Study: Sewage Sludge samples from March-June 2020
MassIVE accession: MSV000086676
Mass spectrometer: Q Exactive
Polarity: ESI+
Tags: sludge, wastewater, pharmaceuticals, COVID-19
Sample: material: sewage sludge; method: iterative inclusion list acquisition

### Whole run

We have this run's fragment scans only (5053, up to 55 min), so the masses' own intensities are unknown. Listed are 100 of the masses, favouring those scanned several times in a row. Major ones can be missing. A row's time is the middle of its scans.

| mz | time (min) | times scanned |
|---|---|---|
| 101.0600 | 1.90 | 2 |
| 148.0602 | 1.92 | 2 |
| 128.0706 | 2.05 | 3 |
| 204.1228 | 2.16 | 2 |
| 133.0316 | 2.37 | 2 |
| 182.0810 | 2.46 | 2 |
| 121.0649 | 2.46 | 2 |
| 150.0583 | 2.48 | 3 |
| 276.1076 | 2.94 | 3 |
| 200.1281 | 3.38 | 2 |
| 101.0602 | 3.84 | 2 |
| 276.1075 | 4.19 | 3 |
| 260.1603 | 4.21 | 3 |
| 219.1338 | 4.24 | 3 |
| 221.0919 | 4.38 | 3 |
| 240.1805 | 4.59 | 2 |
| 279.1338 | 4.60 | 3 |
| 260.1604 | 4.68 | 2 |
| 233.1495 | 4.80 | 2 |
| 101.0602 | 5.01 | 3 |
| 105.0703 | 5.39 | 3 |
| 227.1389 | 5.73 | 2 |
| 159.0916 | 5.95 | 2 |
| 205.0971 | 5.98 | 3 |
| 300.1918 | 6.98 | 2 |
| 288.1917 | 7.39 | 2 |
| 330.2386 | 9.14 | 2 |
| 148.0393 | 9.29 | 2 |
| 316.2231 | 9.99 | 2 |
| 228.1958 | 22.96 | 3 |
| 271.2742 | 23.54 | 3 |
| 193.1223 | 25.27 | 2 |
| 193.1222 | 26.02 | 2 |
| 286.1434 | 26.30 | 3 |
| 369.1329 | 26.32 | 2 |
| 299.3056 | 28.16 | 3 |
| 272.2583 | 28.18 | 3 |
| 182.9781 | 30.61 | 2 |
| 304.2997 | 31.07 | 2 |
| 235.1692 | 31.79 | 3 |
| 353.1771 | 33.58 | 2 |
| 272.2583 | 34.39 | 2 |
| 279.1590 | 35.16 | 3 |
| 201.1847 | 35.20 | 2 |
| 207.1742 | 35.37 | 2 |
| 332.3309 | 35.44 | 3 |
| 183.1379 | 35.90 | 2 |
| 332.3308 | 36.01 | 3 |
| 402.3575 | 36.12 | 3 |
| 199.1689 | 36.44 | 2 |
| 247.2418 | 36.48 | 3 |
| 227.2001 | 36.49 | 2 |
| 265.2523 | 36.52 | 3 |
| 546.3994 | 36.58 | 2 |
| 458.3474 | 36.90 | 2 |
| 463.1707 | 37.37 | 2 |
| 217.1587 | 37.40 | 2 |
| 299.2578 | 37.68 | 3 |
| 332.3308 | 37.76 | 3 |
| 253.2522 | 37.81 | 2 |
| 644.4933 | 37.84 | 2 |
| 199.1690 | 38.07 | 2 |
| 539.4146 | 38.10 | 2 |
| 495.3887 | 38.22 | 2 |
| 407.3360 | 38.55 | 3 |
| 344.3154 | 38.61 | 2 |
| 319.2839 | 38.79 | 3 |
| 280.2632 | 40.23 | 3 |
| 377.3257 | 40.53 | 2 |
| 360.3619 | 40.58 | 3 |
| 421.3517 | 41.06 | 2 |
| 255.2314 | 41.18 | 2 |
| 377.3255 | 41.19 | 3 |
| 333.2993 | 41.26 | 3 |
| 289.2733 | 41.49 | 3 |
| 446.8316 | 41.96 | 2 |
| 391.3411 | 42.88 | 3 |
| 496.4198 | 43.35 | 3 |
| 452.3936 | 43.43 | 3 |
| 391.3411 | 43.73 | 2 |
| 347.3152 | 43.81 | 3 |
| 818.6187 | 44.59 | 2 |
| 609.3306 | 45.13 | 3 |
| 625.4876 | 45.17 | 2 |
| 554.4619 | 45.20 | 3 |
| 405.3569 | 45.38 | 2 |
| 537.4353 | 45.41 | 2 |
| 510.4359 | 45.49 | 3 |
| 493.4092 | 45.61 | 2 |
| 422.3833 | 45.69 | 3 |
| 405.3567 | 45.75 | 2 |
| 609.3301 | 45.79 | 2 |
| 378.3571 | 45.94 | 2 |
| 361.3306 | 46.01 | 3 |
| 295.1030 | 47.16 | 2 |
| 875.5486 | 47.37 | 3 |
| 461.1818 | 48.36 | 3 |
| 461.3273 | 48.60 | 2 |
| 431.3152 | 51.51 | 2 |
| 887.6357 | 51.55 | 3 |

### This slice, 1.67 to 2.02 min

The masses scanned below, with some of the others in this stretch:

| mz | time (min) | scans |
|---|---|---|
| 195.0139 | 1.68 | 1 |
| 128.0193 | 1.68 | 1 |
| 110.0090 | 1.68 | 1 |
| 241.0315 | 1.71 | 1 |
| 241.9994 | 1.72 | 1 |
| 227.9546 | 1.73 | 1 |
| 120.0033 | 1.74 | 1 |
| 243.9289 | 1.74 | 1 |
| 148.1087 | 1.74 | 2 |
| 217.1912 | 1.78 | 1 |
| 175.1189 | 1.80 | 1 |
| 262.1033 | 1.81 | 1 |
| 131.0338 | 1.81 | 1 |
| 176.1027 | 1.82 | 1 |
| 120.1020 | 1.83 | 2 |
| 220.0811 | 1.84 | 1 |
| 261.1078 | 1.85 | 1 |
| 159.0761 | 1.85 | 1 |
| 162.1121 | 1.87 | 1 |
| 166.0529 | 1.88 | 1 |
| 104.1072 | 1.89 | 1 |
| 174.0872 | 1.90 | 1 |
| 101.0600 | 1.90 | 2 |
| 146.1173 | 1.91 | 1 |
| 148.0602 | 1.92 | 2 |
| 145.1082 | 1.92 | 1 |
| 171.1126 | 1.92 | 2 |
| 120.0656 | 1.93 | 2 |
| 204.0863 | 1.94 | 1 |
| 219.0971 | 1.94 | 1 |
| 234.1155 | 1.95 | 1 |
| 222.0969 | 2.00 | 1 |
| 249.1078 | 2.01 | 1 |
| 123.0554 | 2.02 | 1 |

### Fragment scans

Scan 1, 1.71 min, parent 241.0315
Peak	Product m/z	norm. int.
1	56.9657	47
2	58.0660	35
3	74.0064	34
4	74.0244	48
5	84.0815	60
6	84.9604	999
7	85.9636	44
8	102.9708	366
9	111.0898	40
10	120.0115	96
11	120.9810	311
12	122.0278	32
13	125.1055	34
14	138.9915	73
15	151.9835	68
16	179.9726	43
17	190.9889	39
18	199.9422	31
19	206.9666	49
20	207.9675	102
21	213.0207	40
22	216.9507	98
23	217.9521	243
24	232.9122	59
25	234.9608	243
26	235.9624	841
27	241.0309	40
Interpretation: Tentative composition C6H13N2O4S2+. Some main peaks are unassigned, so the spectrum may be mixed.

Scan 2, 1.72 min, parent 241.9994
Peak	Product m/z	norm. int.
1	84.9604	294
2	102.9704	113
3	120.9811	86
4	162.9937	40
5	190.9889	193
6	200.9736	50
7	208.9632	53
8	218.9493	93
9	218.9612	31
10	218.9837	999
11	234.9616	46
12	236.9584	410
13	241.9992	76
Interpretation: Likely inorganic or metal-containing ion. Confidence 0.80.

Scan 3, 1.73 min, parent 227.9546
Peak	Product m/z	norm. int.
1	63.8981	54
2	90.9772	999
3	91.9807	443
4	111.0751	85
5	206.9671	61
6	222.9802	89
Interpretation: Likely inorganic or metal-containing ion. Confidence 0.65.

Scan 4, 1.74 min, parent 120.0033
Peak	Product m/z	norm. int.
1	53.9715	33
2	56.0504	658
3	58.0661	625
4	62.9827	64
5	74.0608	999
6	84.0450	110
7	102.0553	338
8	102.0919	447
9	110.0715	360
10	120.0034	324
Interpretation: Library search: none. Formula: undetermined.

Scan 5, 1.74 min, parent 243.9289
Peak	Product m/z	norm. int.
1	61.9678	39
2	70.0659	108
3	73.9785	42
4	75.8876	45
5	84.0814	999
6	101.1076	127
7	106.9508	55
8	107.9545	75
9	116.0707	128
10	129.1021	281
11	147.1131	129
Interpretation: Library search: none. Formula: undetermined.

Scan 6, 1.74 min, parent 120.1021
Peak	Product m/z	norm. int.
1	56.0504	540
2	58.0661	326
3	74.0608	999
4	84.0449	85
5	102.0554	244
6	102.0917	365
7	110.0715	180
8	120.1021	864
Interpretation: C5H14NO2+; most likely C5H13NO2 as [M+H]+. No structure assigned. Confidence 0.97.
Fragment ions:
120.1021 precursor
102.0917 C5H12NO+
74.0608 C3H8NO+
58.0661 C3H8N+
56.0504 C3H6N+
Possible structures for C5H13NO2 [M+H]+ (probability):
2-(ethylamino)propane-1,1-diol, CCNC(C)C(O)O: 35%
other: 65%

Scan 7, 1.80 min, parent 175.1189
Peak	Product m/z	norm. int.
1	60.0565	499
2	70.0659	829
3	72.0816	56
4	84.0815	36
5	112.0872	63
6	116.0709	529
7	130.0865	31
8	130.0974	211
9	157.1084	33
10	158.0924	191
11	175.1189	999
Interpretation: C6H14N4O2, seen as [M+H]+. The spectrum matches Arginine, N=C(N)NCCCC(N)C(=O)O (MSI level 2). Belongs to Carboxylic acids and derivatives.
Fragment ions:
175.1189 precursor
158.0924 C6H12N3O2+
157.1084 C6H13N4O+
130.0974 C5H12N3O+
116.0709 C5H10NO2+ from *CCCC(N)C(=O)O
112.0872 C5H10N3+
72.0816 C4H10N+
70.0659 C4H8N+

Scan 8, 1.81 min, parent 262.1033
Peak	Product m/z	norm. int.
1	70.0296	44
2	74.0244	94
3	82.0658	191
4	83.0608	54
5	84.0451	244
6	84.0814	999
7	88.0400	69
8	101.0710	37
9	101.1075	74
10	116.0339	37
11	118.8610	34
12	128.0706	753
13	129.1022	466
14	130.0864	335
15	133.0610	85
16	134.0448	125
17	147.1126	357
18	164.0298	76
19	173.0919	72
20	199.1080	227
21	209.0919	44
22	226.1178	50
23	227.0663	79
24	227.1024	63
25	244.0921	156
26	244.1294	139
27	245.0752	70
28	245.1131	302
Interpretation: C9H16N3O6+; most likely C9H15N3O6 as [M+H]+. No structure assigned. Confidence 0.99. Likely class: Carboxylic acids and derivatives.
Fragment ions:
227.0663 C9H11N2O5+
173.0919 C7H13N2O3+
164.0298 C3H6N3O5+
147.1126 C6H15N2O2+
134.0448 C4H8NO4+
133.0610 C4H9N2O3+
130.0864 C6H12NO2+
129.1022 C6H13N2O+
128.0706 C6H10NO2+
101.1075 C5H13N2+
88.0400 C3H6NO2+
84.0814 C5H10N+
84.0451 C4H6NO+
83.0608 C4H7N2+
82.0658 C5H8N+
74.0244 C2H4NO2+
70.0296 C3H4NO+
Possible structures for C9H15N3O6 [M+H]+ (probability):
Gln-Asp, NC(=O)CCC(N)C(=O)NC(CC(=O)O)C(=O)O: 26%
other: 74%

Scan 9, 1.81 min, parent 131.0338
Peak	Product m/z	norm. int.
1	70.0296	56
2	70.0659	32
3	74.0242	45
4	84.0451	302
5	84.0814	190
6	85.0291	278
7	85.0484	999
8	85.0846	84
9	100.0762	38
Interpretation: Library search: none. Formula: undetermined. Neutral losses: CH2O2 to 85.0291. By mass alone: 85.0291 C4H5O2+.

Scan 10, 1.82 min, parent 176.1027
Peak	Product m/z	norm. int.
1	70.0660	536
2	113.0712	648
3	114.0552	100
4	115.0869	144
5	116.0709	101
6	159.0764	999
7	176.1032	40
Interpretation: [M+H]+ of Citrulline (C6H13N3O3); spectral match. OC(=O)C(N)CCCNC(N)=O A positional isomer or stereoisomer could give the same spectrum. Belongs to Organic acids and derivatives > Carboxylic acids and derivatives.
Fragment ions:
176.1032 precursor
159.0764 C6H11N2O3+
116.0709 C5H10NO2+ from *CCCC(N)C(=O)O
115.0869 C5H11N2O+
114.0552 C5H8NO2+
113.0712 C5H9N2O+
70.0660 C4H8N+

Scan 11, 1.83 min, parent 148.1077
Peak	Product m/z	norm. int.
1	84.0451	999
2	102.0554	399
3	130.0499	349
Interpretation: Ion formula C5H14N3O2+; adduct and structure open. Confidence 0.97.
Fragment ions:
102.0554 C4H8NO2+
84.0451 C4H6NO+

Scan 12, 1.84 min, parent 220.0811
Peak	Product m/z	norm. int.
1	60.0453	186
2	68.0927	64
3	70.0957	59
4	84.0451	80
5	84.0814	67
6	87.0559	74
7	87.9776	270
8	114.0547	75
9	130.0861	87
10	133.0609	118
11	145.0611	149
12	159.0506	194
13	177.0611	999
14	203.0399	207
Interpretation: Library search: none. Formula: undetermined. By mass alone: 145.0611 C5H9N2O3+, 87.0559 C3H7N2O+, 84.0814 C5H10N+, 84.0451 C4H6NO+.

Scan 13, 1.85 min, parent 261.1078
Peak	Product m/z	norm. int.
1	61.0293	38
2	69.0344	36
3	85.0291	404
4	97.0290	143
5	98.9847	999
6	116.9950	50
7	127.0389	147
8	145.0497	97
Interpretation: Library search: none. Formula: undetermined. By mass alone: 127.0389 C6H7O3+, 97.0290 C5H5O2+, 85.0291 C4H5O2+.

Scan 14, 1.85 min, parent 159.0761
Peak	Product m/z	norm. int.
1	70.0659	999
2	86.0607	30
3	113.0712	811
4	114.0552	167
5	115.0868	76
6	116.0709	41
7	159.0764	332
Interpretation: Appears at about the same time as scan 10, and the two masses fit one molecule, C6H13N3O3, as [M+H]+ there and [M+H-NH3]+ here. So this ion is probably C6H11N2O3+.
Fragment ions:
159.0764 precursor
116.0709 C5H10NO2+
115.0868 C5H11N2O+
114.0552 C5H8NO2+
113.0712 C5H9N2O+
70.0659 C4H8N+
Possible structures for C6H10N2O3 [M+H]+ (probability):
NC(CCCN=C=O)C(=O)O (in silico): 9%
2-oxo-1,3-diazepane-4-carboxylic acid, O=C1NCCCC(C(=O)O)N1: 7%
other: 84%

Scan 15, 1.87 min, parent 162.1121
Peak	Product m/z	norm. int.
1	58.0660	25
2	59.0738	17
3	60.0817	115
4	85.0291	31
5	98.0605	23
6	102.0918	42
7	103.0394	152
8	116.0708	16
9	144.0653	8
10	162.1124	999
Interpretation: Ion formula C7H16NO3+; adduct and structure open. Confidence 1.00.
Fragment ions:
162.1124 precursor
116.0708 C5H10NO2+
103.0394 C4H7O3+
102.0918 C5H12NO+
98.0605 C5H8NO+
85.0291 C4H5O2+
60.0817 C3H10N+
58.0660 C3H8N+

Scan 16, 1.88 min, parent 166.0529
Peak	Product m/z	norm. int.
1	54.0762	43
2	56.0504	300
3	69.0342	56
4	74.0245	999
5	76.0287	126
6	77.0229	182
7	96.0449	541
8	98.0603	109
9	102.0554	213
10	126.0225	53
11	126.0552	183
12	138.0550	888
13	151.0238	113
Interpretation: [M+H]+ of C5H11NO3S; a weak lead is Methionine sulfoxide, C[S+]([O-])CCC(N)C(=O)O or something close to it. Confidence 0.64.
Fragment ions:
126.0225 C2H8NO3S+
102.0554 C4H8NO2+
98.0603 C5H8NO+
96.0449 C5H6NO+
77.0229 C2H5O3+
74.0245 C2H4NO2+
69.0342 C4H5O+
56.0504 C3H6N+
Possible structures for C5H11NO3S [M+H]+ (probability):
Methionine sulfoxide, C[S+]([O-])CCC(N)C(=O)O: 46%
other: 54%

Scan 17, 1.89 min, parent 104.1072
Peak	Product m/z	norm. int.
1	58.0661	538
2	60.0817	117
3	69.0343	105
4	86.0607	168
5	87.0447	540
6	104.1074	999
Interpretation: Ion formula C5H14NO+; adduct and structure open.

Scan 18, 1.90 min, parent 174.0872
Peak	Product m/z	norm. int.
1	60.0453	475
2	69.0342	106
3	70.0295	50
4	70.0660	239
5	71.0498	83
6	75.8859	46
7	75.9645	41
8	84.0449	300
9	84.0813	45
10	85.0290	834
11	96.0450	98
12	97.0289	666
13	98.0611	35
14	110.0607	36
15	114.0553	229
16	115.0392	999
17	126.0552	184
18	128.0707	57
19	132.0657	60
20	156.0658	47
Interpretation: Tentative composition C6H12N3O3+. Confidence 0.71.
Fragment ions:
132.0657 C5H10NO3+
115.0392 C5H7O3+
114.0553 C5H8NO2+
97.0289 C5H5O2+
96.0450 C5H6NO+
85.0290 C4H5O2+
84.0813 C5H10N+
84.0449 C4H6NO+
71.0498 C4H7O+
70.0660 C4H8N+
70.0295 C3H4NO+
69.0342 C4H5O+
60.0453 C2H6NO+
Possible structures (probability):
2-oxoarginine, N=C(N)NCCCC(=O)C(=O)O as [M+H]+: 24%
NC(N)=NC1OC(CO)C(O)C1O as [M+H-H2O]+: 7%
other: 69%

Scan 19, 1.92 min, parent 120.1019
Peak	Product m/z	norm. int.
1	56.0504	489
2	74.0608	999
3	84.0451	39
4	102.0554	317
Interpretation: C5H14NO2+; most likely C5H13NO2 as [M+H]+. No structure assigned. Confidence 0.98.
Fragment ions:
74.0608 C3H8NO+
56.0504 C3H6N+
Possible structures for C5H13NO2 [M+H]+ (probability):
2-(ethylamino)propane-1,1-diol, CCNC(C)C(O)O: 35%
other: 65%

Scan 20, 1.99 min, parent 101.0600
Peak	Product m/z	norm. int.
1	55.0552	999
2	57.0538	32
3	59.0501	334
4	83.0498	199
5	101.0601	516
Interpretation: C5H9O2+; most likely C5H8O2 as [M+H]+. No structure assigned. Confidence 0.99.
Fragment ions:
101.0601 precursor
83.0498 C5H7O+
59.0501 C3H7O+
55.0552 C4H7+
Possible structures for C5H8O2 [M+H]+ (probability):
5-valerolactone, O=C1CCCCO1: 17%
Gamma-Valerolactone, CC1CCC(=O)O1: 5%
other: 78%

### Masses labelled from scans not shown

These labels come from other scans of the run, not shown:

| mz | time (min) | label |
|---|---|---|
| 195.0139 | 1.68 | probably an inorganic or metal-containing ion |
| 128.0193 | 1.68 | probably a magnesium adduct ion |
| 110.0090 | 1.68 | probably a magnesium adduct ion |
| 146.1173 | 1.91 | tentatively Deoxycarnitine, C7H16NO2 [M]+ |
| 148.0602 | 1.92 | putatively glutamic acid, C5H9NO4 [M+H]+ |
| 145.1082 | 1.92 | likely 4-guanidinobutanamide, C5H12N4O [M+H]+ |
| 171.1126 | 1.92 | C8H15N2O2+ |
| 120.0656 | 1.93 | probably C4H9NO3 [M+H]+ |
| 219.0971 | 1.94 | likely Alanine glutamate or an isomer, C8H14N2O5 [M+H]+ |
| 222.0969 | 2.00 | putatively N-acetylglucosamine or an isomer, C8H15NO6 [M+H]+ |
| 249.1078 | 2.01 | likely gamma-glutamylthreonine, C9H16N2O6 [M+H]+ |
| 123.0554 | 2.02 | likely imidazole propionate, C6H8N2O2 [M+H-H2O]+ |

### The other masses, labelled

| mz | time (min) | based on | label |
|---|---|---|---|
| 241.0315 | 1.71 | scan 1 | tentatively C6H13N2O4S2+ (the spectrum may be mixed) |
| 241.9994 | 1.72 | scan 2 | probably an inorganic or metal-containing ion |
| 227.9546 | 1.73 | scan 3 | probably an inorganic or metal-containing ion |
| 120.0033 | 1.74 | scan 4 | no label |
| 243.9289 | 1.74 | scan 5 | no label |
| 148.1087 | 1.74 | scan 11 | C5H14N3O2+ |
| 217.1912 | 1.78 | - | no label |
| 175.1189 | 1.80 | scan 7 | putatively Arginine, C6H14N4O2 [M+H]+ |
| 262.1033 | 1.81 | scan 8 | probably C9H15N3O6 [M+H]+ |
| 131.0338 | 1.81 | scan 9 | no label |
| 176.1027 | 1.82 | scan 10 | putatively Citrulline, C6H13N3O3 [M+H]+ |
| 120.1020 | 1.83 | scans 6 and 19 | probably C5H13NO2 [M+H]+ |
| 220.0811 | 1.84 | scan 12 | no label |
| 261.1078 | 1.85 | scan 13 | no label |
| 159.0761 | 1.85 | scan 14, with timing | probably [M+H-NH3]+ of the molecule that gives 176.1027 (putatively Citrulline) |
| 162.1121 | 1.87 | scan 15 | C7H16NO3+ |
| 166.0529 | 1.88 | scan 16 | tentatively Methionine sulfoxide or an isomer, C5H11NO3S [M+H]+ |
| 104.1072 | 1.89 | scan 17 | probably C5H14NO+ |
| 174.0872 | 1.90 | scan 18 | tentatively C6H12N3O3+ |
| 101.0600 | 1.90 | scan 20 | probably C5H8O2 [M+H]+ |
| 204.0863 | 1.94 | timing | probably [M+H-H2O]+ of the molecule that gives 222.0969 (putatively N-acetylglucosamine or an isomer) |
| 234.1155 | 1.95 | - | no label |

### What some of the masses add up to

- At 1.82 min, 2 masses probably come from one molecule, putatively Citrulline (C6H13N3O3): 176.1027 [M+H]+ and 159.0761 [M+H-NH3]+.
- At 2.00 min, 2 masses probably come from one molecule, putatively N-acetylglucosamine or an isomer (C8H15NO6): 222.0969 [M+H]+ and 204.0863 [M+H-H2O]+.